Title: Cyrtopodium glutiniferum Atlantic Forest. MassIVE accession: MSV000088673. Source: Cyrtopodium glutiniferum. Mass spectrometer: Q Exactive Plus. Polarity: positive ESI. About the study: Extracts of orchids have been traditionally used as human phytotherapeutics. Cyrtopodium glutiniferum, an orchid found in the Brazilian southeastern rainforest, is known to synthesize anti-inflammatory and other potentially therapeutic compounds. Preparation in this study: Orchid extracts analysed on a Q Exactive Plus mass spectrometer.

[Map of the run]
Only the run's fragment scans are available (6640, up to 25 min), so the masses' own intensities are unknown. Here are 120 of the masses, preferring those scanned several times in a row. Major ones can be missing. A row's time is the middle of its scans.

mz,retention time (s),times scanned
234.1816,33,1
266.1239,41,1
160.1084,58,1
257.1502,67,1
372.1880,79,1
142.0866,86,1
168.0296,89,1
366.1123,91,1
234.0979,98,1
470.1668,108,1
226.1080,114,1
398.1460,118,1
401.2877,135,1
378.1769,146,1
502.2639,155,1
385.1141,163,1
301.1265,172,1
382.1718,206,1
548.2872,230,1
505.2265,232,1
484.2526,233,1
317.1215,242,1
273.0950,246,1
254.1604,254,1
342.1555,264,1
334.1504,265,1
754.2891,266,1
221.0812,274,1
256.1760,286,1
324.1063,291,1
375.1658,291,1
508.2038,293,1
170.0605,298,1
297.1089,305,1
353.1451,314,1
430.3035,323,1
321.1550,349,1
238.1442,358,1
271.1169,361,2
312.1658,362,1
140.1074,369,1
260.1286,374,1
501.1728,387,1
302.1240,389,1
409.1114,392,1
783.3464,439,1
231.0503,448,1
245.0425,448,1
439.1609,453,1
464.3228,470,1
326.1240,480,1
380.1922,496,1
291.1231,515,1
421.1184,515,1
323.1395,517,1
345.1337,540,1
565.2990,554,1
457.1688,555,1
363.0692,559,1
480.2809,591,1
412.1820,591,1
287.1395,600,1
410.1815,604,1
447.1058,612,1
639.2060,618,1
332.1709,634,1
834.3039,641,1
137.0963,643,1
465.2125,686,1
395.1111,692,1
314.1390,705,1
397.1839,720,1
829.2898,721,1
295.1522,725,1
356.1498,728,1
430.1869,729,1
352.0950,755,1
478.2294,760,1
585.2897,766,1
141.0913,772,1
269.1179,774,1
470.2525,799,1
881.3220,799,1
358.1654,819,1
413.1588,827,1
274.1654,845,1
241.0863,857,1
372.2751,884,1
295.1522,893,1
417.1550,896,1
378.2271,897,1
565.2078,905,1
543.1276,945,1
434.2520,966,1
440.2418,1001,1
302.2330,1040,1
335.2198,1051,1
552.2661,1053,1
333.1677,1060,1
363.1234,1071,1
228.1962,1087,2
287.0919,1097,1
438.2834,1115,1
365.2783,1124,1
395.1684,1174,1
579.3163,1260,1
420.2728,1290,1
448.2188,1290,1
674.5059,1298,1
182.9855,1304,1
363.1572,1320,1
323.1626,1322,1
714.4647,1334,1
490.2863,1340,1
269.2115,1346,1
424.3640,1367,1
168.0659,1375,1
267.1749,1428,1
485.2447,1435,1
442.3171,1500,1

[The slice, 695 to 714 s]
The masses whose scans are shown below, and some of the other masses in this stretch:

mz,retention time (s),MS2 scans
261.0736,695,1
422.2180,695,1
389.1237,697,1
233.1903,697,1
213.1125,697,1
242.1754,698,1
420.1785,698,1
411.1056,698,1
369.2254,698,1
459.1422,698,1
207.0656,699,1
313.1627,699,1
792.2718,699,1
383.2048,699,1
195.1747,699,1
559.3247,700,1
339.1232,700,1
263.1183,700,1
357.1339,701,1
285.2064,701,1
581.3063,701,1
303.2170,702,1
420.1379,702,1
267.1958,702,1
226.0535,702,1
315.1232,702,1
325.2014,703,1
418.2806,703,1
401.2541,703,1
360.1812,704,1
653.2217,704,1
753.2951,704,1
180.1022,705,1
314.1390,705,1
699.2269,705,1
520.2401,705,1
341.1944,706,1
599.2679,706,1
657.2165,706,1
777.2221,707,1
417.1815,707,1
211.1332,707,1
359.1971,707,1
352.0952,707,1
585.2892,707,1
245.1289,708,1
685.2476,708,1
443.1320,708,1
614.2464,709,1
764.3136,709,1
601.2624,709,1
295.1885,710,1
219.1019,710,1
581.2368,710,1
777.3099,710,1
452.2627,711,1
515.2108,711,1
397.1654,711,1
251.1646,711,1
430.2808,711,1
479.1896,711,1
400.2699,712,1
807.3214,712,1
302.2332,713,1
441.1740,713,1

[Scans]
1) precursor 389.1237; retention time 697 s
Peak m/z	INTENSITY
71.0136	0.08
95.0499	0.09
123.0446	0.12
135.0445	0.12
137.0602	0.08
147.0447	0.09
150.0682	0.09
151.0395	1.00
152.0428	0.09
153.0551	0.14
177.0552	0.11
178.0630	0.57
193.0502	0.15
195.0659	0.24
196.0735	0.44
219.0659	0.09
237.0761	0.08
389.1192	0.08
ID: C20H21O8+; most likely C20H20O8 as [M+H]+. No structure assigned.
Fragment ions:
- 71.0136 = C3H3O2+
- 95.0499 = C6H7O+
- 123.0446 = C7H7O2+
- 135.0445 = C8H7O2+
- 137.0602 = C8H9O2+
- 147.0447 = C9H7O2+
- 151.0395 = C8H7O3+
- 153.0551 = C8H9O3+
- 177.0552 = C10H9O3+
- 178.0630 = C10H10O3+•
- 193.0502 = C10H9O4+
- 195.0659 = C10H11O4+
- 196.0735 = C10H12O4+•
- 219.0659 = C12H11O4+
- 237.0761 = C12H13O5+
Possible structures for C20H20O8 [M+H]+ (probability):
- COc1cc(C(=O)C(CO)Oc2ccc(C=CC(=O)O)cc2OC)ccc1O (in silico), p=0.13
- none of these, p=0.87

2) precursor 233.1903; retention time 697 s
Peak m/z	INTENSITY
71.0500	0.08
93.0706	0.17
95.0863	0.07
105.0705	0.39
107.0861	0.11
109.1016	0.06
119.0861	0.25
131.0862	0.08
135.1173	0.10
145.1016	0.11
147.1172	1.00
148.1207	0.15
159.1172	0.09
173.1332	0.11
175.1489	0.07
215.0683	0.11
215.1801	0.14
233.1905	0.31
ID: Ion formula C16H25O+; adduct and structure open.
Fragment ions:
- 71.0500 = C4H7O+
- 93.0706 = C7H9+
- 95.0863 = C7H11+
- 105.0705 = C8H9+
- 107.0861 = C8H11+
- 109.1016 = C8H13+
- 119.0861 = C9H11+
- 131.0862 = C10H11+
- 135.1173 = C10H15+ loss of C6H10O
- 145.1016 = C11H13+ loss of C5H12O
- 147.1172 = C11H15+ loss of C5H10O
- 159.1172 = C12H15+ loss of C4H10O
- 173.1332 = C13H17+ loss of C3H8O
- 175.1489 = C13H19+ loss of C3H6O
- 215.1801 = C16H23+ loss of H2O
- 233.1905 = C16H25O+ (precursor)

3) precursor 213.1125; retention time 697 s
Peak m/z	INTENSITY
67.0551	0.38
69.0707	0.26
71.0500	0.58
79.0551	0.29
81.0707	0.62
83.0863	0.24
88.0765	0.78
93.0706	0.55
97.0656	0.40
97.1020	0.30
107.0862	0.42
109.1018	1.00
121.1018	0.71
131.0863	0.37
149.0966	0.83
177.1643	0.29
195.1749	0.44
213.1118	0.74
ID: Ion formula C11H17O4+; adduct and structure open.
Fragment ions:
- 67.0551 = C5H7+
- 69.0707 = C5H9+
- 71.0500 = C4H7O+
- 79.0551 = C6H7+
- 81.0707 = C6H9+
- 83.0863 = C6H11+
- 93.0706 = C7H9+
- 97.0656 = C6H9O+
- 97.1020 = C7H13+
- 107.0862 = C8H11+
- 109.1018 = C8H13+
- 121.1018 = C9H13+ loss of C2H4O4
- 131.0863 = C10H11+
- 149.0966 = C10H13O+ loss of CH2O2 + H2O
- 213.1118 = C11H17O4+ (precursor)

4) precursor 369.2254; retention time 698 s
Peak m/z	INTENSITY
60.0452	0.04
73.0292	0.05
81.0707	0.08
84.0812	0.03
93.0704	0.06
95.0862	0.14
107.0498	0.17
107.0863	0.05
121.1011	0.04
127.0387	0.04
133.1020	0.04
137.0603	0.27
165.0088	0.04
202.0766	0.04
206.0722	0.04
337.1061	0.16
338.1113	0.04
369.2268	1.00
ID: Small ions: 137.0603 C8H9O2+, 133.1020 C10H13+, 107.0863 C8H11+, 107.0498 C7H7O+, 95.0862 C7H11+, 93.0704 C7H9+, 84.0812 C5H10N+, 81.0707 C6H9+, 73.0292 C3H5O2+, 60.0452 C2H6NO+. No confident formula. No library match.

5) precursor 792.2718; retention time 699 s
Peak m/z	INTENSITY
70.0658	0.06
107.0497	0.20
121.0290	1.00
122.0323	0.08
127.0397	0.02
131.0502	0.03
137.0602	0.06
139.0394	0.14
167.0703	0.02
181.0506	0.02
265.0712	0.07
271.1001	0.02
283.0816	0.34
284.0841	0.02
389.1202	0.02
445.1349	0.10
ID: C37H46NO18+; most likely C37H42O18 as [M+NH4]+. No structure assigned.
Fragment ions:
- 107.0497 = C7H7O+
- 121.0290 = C7H5O2+
- 137.0602 = C8H9O2+
- 139.0394 = C7H7O3+
- 265.0712 = C13H13O6+

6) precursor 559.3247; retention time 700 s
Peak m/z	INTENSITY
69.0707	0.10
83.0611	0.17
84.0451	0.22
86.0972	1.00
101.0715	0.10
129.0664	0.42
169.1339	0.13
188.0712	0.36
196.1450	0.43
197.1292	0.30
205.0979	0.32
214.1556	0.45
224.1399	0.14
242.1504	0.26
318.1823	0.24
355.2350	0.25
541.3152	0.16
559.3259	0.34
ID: C28H43N6O6+; most likely C28H42N6O6 as [M+H]+. No structure assigned.
Fragment ions:
- 69.0707 = C5H9+
- 83.0611 = C4H7N2+
- 84.0451 = C4H6NO+
- 86.0972 = C5H12N+
- 101.0715 = C4H9N2O+
- 129.0664 = C5H9N2O2+
- 169.1339 = C9H17N2O+
- 188.0712 = C11H10NO2+
- 196.1450 = C10H18N3O+
- 197.1292 = C10H17N2O2+
- 205.0979 = C11H13N2O2+
- 214.1556 = C10H20N3O2+
- 224.1399 = C11H18N3O2+
- 242.1504 = C11H20N3O3+
- 318.1823 = C17H24N3O3+
- 355.2350 = C17H31N4O4+
- 541.3152 = C28H41N6O5+ loss of H2O
- 559.3259 = C28H43N6O6+ (precursor)

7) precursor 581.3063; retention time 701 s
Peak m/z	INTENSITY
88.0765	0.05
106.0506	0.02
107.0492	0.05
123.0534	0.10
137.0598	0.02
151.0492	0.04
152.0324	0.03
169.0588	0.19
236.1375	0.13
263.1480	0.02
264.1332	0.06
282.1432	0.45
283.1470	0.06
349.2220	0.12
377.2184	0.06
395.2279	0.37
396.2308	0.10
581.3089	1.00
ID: Comes out with scan 6, and together they fit one molecule, C28H42N6O6, as [M+H]+ there and [M+Na]+ here. That would make the ion C28H42N6NaO6+.
Fragment ions:
- 88.0765 = C4H10NO+
- 106.0506 = C3H8NO3+
- 107.0492 = C7H7O+
- 123.0534 = C4H8N2NaO+
- 137.0598 = C8H9O2+
- 151.0492 = C5H8N2NaO2+
- 152.0324 = C5H7NNaO3+
- 169.0588 = C5H10N2NaO3+
- 263.1480 = C8H19N6O4+
- 264.1332 = C11H19N3NaO3+
- 377.2184 = C17H30N4NaO4+
- 395.2279 = C17H32N4NaO5+
- 581.3089 = C28H42N6NaO6+ (precursor)

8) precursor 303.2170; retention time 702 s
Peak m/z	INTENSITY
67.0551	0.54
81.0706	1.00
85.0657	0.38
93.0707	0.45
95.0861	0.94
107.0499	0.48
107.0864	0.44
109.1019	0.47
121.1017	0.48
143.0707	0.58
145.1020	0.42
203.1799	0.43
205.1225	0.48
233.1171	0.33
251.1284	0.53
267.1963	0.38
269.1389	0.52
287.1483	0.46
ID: Tentative composition C16H31O5+.
Fragment ions:
- 67.0551 = C5H7+
- 81.0706 = C6H9+
- 85.0657 = C5H9O+
- 93.0707 = C7H9+
- 95.0861 = C7H11+
- 107.0499 = C7H7O+
- 107.0864 = C8H11+
- 109.1019 = C8H13+
- 121.1017 = C9H13+
- 143.0707 = C7H11O3+
- 145.1020 = C11H13+
- 203.1799 = C15H23+
- 205.1225 = C13H17O2+
- 267.1963 = C16H27O3+ loss of 2 H2O

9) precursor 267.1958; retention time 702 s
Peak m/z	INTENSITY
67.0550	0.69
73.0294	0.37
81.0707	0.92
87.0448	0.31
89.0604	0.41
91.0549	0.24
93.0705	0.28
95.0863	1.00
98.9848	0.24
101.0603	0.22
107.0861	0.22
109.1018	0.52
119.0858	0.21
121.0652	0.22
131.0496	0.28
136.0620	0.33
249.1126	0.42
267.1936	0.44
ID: Ion formula C16H27O3+; adduct and structure open.
Fragment ions:
- 67.0550 = C5H7+
- 73.0294 = C3H5O2+
- 81.0707 = C6H9+
- 87.0448 = C4H7O2+
- 91.0549 = C7H7+
- 93.0705 = C7H9+
- 95.0863 = C7H11+
- 101.0603 = C5H9O2+
- 107.0861 = C8H11+
- 109.1018 = C8H13+
- 119.0858 = C9H11+
- 121.0652 = C8H9O+
- 131.0496 = C9H7O+

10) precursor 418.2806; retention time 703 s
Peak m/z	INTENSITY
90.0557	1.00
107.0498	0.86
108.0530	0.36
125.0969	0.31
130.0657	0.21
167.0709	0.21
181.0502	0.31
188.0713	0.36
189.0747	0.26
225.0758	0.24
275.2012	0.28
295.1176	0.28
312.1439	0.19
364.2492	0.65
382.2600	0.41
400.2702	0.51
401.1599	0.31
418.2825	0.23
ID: Tentative composition C21H40NO7+.
Fragment ions:
- 90.0557 = C3H8NO2+
- 107.0498 = C7H7O+
- 125.0969 = C8H13O+
- 130.0657 = C9H8N+
- 167.0709 = C9H11O3+
- 181.0502 = C9H9O4+
- 188.0713 = C11H10NO2+
- 275.2012 = C18H27O2+
- 364.2492 = C21H34NO4+ loss of 3 H2O
- 382.2600 = C21H36NO5+ loss of 2 H2O
- 418.2825 = C21H40NO7+ (precursor)

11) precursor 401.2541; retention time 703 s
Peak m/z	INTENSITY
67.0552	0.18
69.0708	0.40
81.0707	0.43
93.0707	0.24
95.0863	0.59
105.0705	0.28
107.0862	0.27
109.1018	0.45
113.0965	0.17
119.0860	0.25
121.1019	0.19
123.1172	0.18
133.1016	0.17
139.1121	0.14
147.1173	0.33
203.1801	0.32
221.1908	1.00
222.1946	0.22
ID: C21H37O7+; most likely C21H36O7 as [M+H]+. No structure assigned.
Fragment ions:
- 67.0552 = C5H7+
- 69.0708 = C5H9+
- 81.0707 = C6H9+
- 93.0707 = C7H9+
- 95.0863 = C7H11+
- 105.0705 = C8H9+
- 107.0862 = C8H11+
- 109.1018 = C8H13+
- 113.0965 = C7H13O+
- 119.0860 = C9H11+
- 121.1019 = C9H13+
- 123.1172 = C9H15+
- 133.1016 = C10H13+
- 139.1121 = C9H15O+
- 147.1173 = C11H15+
- 203.1801 = C15H23+
- 221.1908 = C15H25O+

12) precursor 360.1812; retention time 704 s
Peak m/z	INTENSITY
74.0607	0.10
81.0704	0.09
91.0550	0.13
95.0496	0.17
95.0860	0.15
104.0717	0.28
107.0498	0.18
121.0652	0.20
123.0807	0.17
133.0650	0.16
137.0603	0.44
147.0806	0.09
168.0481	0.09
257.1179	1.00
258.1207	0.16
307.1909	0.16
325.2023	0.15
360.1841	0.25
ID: Ion formula C20H26NO5+; adduct and structure open.
Fragment ions:
- 74.0607 = C3H8NO+
- 81.0704 = C6H9+
- 91.0550 = C7H7+
- 95.0496 = C6H7O+
- 95.0860 = C7H11+
- 104.0717 = C4H10NO2+
- 107.0498 = C7H7O+
- 121.0652 = C8H9O+
- 123.0807 = C8H11O+
- 133.0650 = C9H9O+
- 137.0603 = C8H9O2+
- 147.0806 = C10H11O+
- 257.1179 = C16H17O3+
- 360.1841 = C20H26NO5+ (precursor)

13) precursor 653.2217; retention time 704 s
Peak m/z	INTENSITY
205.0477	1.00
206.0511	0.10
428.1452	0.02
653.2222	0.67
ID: C32H38NaO13+; most likely C32H38O13 as [M+Na]+. No structure assigned.
Fragment ions:
- 205.0477 = C9H10NaO4+
- 653.2222 = C32H38NaO13+ (precursor)

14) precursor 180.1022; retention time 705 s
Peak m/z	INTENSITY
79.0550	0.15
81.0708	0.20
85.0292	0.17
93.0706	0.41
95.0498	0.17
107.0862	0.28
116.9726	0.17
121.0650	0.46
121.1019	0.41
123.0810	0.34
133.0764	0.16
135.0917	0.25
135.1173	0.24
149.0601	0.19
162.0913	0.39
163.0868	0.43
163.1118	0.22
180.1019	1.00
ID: Ion formula C10H14NO2+; adduct and structure open.
Fragment ions:
- 79.0550 = C6H7+
- 81.0708 = C6H9+ loss of C4H5NO2
- 85.0292 = C4H5O2+ loss of C6H9N
- 93.0706 = C7H9+ loss of C3H5NO2
- 95.0498 = C6H7O+ loss of C4H7NO
- 107.0862 = C8H11+ loss of C2H3NO2
- 121.0650 = C8H9O+ loss of C2H5NO
- 121.1019 = C9H13+ loss of CHNO2
- 123.0810 = C8H11O+ loss of C2H3NO
- 149.0601 = C9H9O2+ loss of CH5N
- 162.0913 = C10H12NO+ loss of H2O
- 180.1019 = C10H14NO2+ (precursor)

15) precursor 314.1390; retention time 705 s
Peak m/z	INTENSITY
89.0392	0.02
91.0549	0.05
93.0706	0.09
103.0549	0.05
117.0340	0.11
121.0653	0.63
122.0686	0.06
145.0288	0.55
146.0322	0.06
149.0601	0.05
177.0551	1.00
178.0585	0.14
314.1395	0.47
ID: Neutral formula C18H19NO4 ([M+H]+); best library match feruloyltyramine, SMILES COc1cc(C=CC(=O)NCCc2ccc(O)cc2)ccc1O. Compound class: Phenols.
Fragment ions:
- 89.0392 = C7H5+
- 91.0549 = C7H7+ benzyl/tropylium
- 93.0706 = C7H9+
- 103.0549 = C8H7+
- 117.0340 = C8H5O+
- 121.0653 = C8H9O+
- 145.0288 = C9H5O2+
- 149.0601 = C9H9O2+
- 177.0551 = C10H9O3+ feruloyl acylium
- 314.1395 = C18H20NO4+ (precursor)

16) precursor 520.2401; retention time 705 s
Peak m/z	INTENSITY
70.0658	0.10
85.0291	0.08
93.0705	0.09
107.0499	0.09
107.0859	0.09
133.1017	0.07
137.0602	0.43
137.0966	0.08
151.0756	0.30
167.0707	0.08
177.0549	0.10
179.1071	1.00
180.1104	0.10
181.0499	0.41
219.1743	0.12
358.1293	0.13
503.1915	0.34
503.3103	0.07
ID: C23H38NO12+; most likely C23H34O12 as [M+NH4]+. No structure assigned.
Fragment ions:
- 85.0291 = C4H5O2+
- 93.0705 = C7H9+
- 107.0499 = C7H7O+
- 107.0859 = C8H11+
- 133.1017 = C10H13+
- 137.0602 = C8H9O2+
- 137.0966 = C9H13O+
- 151.0756 = C9H11O2+
- 167.0707 = C9H11O3+
- 177.0549 = C10H9O3+
- 179.1071 = C11H15O2+
- 181.0499 = C9H9O4+

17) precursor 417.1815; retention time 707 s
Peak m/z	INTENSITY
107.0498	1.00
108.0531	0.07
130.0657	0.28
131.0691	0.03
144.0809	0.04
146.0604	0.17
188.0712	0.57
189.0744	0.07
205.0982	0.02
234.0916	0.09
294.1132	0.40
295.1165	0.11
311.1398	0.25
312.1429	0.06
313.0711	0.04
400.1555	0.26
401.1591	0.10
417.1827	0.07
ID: C25H25N2O4+; most likely C25H24N2O4 as [M+H]+. No structure assigned.
Fragment ions:
- 107.0498 = C7H7O+
- 130.0657 = C9H8N+
- 144.0809 = C10H10N+
- 146.0604 = C9H8NO+
- 188.0712 = C11H10NO2+
- 234.0916 = C16H12NO+
- 294.1132 = C18H16NO3+
- 311.1398 = C18H19N2O3+
- 400.1555 = C25H22NO4+ loss of NH3
- 417.1827 = C25H25N2O4+ (precursor)

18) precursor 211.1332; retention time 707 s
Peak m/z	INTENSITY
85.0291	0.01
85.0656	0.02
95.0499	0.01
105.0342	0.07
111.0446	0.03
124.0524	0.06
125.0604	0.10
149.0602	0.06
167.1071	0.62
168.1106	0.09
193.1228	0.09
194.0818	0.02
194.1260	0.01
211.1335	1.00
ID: Ion formula C12H19O3+; adduct and structure open.
Fragment ions:
- 105.0342 = C7H5O+
- 111.0446 = C6H7O2+
- 125.0604 = C7H9O2+ loss of C5H10O
- 149.0602 = C9H9O2+
- 167.1071 = C10H15O2+ loss of C2H4O
- 193.1228 = C12H17O2+ loss of H2O
- 211.1335 = C12H19O3+ (precursor)

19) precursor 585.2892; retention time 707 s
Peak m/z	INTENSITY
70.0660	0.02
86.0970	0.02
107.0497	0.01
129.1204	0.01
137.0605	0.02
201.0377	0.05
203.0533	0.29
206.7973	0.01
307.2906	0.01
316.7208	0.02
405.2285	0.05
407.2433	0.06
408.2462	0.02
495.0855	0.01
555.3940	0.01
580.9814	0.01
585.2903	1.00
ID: C27H46NaO12+; most likely C27H46O12 as [M+Na]+. No structure assigned. Likely class: Prenol lipids.
Fragment ions:
- 107.0497 = C7H7O+
- 137.0605 = C8H9O2+
- 201.0377 = C6H10NaO6+
- 203.0533 = C6H12NaO6+
- 407.2433 = C21H36NaO6+
- 585.2903 = C27H46NaO12+ (precursor)

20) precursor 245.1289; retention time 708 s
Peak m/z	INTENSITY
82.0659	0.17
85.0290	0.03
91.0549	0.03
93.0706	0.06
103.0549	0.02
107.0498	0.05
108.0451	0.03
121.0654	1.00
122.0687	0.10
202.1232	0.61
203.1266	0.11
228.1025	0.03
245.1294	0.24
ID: Ion formula C14H17N2O2+; adduct and structure open.
Fragment ions:
- 82.0659 = C5H8N+
- 93.0706 = C7H9+
- 107.0498 = C7H7O+
- 121.0654 = C8H9O+
- 202.1232 = C13H16NO+ loss of HNCO
- 245.1294 = C14H17N2O2+ (precursor)

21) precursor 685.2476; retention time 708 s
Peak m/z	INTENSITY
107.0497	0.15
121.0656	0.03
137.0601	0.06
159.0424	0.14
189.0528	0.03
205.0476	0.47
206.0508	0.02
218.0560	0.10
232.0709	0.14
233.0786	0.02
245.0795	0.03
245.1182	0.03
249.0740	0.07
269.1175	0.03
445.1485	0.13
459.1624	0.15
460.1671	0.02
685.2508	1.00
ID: C33H42NaO14+; most likely C33H42O14 as [M+Na]+. No structure assigned.
Fragment ions:
- 107.0497 = C7H7O+
- 121.0656 = C8H9O+
- 137.0601 = C8H9O2+
- 159.0424 = C8H8NaO2+
- 189.0528 = C9H10NaO3+
- 205.0476 = C9H10NaO4+
- 218.0560 = C10H11NaO4+•
- 232.0709 = C11H13NaO4+•
- 245.0795 = C12H14NaO4+
- 245.1182 = C15H17O3+
- 249.0740 = C11H14NaO5+
- 445.1485 = C21H26NaO9+
- 685.2508 = C33H42NaO14+ (precursor)

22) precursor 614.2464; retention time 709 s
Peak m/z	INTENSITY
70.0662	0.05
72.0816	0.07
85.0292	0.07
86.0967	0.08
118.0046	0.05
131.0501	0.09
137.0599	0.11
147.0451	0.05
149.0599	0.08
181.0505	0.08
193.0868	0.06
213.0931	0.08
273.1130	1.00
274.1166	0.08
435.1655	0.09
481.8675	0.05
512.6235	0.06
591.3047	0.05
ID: C28H40NO14+; most likely C28H36O14 as [M+NH4]+. No structure assigned.
Fragment ions:
- 85.0292 = C4H5O2+
- 131.0501 = C9H7O+
- 137.0599 = C8H9O2+
- 147.0451 = C9H7O2+
- 149.0599 = C9H9O2+
- 181.0505 = C9H9O4+
- 193.0868 = C11H13O3+
- 213.0931 = C14H13O2+
- 273.1130 = C16H17O4+

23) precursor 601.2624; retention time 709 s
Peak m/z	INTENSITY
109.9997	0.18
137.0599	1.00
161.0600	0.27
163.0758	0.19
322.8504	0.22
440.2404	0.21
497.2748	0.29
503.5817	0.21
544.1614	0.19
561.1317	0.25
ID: Appears at about the same time as scan 19, and together they fit one molecule, C27H46O12, as [M+Na]+ there and [M+K]+ here. Without that clue: Tentative composition C30H42NaO11+.
Fragment ions:
- 137.0599 = C8H9O2+
- 161.0600 = C10H9O2+
- 163.0758 = C10H11O2+
Possible structures for C30H42O11 [M+Na]+ (probability):
- Brialalepolide B, CCCCCC(=O)OC1CC(O)C2(C)C=CC(OC(C)=O)C(C)(O)C2C(OC(C)=O)C23OC2(C)C(=O)OC3C=C1C, p=0.14
- none of these, p=0.86

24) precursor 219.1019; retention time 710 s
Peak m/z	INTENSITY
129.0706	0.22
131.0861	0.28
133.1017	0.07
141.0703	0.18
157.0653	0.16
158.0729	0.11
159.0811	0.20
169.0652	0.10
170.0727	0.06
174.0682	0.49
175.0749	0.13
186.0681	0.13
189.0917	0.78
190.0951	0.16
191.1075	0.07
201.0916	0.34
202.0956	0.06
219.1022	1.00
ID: Ion formula C13H15O3+; adduct and structure open.
Fragment ions:
- 129.0706 = C10H9+ loss of C3H6O3
- 131.0861 = C10H11+ loss of C3H4O3
- 133.1017 = C10H13+ loss of C3H2O3
- 141.0703 = C11H9+ loss of C2H6O3
- 157.0653 = C11H9O+ loss of C2H6O2
- 158.0729 = C11H10O+•
- 159.0811 = C11H11O+ loss of C2H4O2
- 169.0652 = C12H9O+
- 174.0682 = C11H10O2+•
- 186.0681 = C12H10O2+•
- 189.0917 = C12H13O2+ loss of CH2O
- 191.1075 = C12H15O2+ loss of CO
- 201.0916 = C13H13O2+ loss of H2O
- 219.1022 = C13H15O3+ (precursor)

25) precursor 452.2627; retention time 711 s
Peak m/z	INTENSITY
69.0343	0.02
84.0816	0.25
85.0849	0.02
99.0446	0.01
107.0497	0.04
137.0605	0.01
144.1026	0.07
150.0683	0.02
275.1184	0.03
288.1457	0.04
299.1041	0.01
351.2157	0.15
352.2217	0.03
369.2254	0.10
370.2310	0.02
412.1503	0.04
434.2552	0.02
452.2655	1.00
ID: Ion formula C22H39NNaO7+; adduct and structure open. This ion alone may not settle the call.
Fragment ions:
- 69.0343 = C4H5O+
- 84.0816 = C5H10N+
- 107.0497 = C7H7O+
- 137.0605 = C8H9O2+
- 144.1026 = C7H14NO2+
- 288.1457 = C13H22NO6+
- 351.2157 = C18H32NaO5+
- 452.2655 = C22H39NNaO7+ (precursor)

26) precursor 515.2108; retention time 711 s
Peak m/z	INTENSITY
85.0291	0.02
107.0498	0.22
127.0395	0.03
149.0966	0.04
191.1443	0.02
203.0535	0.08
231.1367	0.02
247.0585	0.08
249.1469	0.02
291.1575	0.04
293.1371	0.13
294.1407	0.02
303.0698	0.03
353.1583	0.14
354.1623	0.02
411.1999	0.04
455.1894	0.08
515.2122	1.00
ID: C22H36NaO12+; most likely C22H36O12 as [M+Na]+. No structure assigned.
Fragment ions:
- 85.0291 = C4H5O2+
- 107.0498 = C7H7O+
- 127.0395 = C6H7O3+
- 149.0966 = C10H13O+
- 191.1443 = C13H19O+
- 203.0535 = C6H12NaO6+
- 231.1367 = C13H20NaO2+
- 247.0585 = C11H12NaO5+
- 249.1469 = C13H22NaO3+
- 291.1575 = C15H24NaO4+
- 293.1371 = C14H22NaO5+
- 303.0698 = C10H16NaO9+
- 353.1583 = C16H26NaO7+
- 411.1999 = C19H32NaO8+
- 515.2122 = C22H36NaO12+ (precursor)

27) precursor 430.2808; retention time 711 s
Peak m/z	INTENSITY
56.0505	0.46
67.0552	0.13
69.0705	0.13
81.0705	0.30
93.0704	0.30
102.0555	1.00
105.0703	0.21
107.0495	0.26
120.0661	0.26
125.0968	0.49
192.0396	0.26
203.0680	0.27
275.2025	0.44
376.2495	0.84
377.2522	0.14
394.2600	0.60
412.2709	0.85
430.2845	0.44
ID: Ion formula C22H40NO7+; adduct and structure open.
Fragment ions:
- 56.0505 = C3H6N+
- 67.0552 = C5H7+
- 69.0705 = C5H9+
- 81.0705 = C6H9+
- 93.0704 = C7H9+
- 102.0555 = C4H8NO2+
- 105.0703 = C8H9+
- 107.0495 = C7H7O+
- 120.0661 = C4H10NO3+
- 125.0968 = C8H13O+
- 376.2495 = C22H34NO4+ loss of 3 H2O
- 394.2600 = C22H36NO5+ loss of 2 H2O
- 412.2709 = C22H38NO6+ loss of H2O
- 430.2845 = C22H40NO7+ (precursor)

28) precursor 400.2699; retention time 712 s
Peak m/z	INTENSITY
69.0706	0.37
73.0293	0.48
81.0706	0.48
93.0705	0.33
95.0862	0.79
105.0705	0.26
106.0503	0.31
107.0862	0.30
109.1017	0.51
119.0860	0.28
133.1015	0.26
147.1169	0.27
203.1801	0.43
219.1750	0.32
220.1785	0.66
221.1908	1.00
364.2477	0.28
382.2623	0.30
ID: Ion formula C21H38NO6+; adduct and structure open.
Fragment ions:
- 69.0706 = C5H9+
- 73.0293 = C3H5O2+
- 81.0706 = C6H9+
- 93.0705 = C7H9+
- 95.0862 = C7H11+
- 105.0705 = C8H9+
- 106.0503 = C3H8NO3+
- 107.0862 = C8H11+
- 109.1017 = C8H13+
- 119.0860 = C9H11+
- 133.1015 = C10H13+
- 147.1169 = C11H15+
- 203.1801 = C15H23+
- 219.1750 = C15H23O+
- 221.1908 = C15H25O+

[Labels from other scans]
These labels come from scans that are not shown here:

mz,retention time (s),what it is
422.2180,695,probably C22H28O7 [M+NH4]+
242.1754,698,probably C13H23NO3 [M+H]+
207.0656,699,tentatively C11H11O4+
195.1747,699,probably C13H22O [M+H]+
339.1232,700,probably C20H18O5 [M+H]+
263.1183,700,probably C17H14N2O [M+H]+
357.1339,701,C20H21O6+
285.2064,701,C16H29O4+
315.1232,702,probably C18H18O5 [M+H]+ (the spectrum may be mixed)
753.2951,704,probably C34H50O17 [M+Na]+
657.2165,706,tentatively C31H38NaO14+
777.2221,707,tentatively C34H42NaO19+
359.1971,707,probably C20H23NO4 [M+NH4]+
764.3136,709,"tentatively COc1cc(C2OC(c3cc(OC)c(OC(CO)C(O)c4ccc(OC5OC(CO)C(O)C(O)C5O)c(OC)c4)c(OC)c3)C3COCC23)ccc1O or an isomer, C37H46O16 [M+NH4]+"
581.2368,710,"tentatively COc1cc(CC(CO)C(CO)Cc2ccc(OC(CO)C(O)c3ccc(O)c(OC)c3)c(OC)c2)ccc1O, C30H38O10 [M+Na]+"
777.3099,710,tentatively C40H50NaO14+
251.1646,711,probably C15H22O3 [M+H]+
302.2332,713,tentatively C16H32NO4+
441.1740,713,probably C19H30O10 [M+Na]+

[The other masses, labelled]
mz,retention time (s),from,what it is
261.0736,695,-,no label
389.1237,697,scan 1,probably C20H20O8 [M+H]+
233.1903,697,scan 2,C16H25O+
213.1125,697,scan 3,C11H17O4+
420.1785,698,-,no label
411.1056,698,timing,probably [M+Na]+ of the molecule that gives 389.1237 (C20H20O8)
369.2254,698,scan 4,no label
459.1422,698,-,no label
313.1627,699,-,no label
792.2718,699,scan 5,probably C37H42O18 [M+NH4]+
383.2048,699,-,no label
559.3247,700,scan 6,probably C28H42N6O6 [M+H]+
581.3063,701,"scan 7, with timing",probably [M+Na]+ of the molecule that gives 559.3247 (C28H42N6O6)
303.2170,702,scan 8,tentatively C16H31O5+
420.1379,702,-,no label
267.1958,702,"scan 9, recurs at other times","C16H27O3+ (perhaps background, or a peak's tail)"
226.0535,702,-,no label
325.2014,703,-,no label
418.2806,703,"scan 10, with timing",probably [M+NH4]+ of the molecule that gives 401.2541 (C21H36O7)
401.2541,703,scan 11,probably C21H36O7 [M+H]+
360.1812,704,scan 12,C20H26NO5+
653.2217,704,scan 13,probably C32H38O13 [M+Na]+
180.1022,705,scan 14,C10H14NO2+
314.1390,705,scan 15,"putatively feruloyltyramine, C18H19NO4 [M+H]+"
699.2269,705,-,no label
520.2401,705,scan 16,probably C23H34O12 [M+NH4]+
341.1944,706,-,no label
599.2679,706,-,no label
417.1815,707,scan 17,probably C25H24N2O4 [M+H]+
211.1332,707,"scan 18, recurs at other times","C12H19O3+ (perhaps background, or a peak's tail)"
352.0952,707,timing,probably [M+K]+ of the molecule that gives 314.1390 (putatively feruloyltyramine)
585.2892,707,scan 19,probably C27H46O12 [M+Na]+
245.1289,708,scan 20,C14H17N2O2+
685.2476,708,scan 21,probably C33H42O14 [M+Na]+
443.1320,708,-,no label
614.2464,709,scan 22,probably C28H36O14 [M+NH4]+
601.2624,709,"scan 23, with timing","tentatively C30H42NaO11+, though it may just be [M+K]+ of the molecule that gives 585.2892 (C27H46O12)"
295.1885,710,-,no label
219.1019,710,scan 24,C13H15O3+
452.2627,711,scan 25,probably C22H39NNaO7+
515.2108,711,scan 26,probably C22H36O12 [M+Na]+
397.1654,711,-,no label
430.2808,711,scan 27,C22H40NO7+
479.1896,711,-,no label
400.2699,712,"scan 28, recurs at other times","C21H38NO6+ (perhaps background, or a peak's tail)"
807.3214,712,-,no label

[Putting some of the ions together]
- At 697 s, 2 masses probably come from one molecule, C20H20O8: 389.1237 [M+H]+ and 411.1056 [M+Na]+.
- At 700 s, 2 masses probably come from one molecule, C28H42N6O6: 559.3247 [M+H]+ and 581.3063 [M+Na]+.
- At 703 s, 2 masses probably come from one molecule, C21H36O7: 401.2541 [M+H]+ and 418.2806 [M+NH4]+.
- At 705 s, 2 masses probably come from one molecule, putatively feruloyltyramine (C18H19NO4): 314.1390 [M+H]+ and 352.0952 [M+K]+.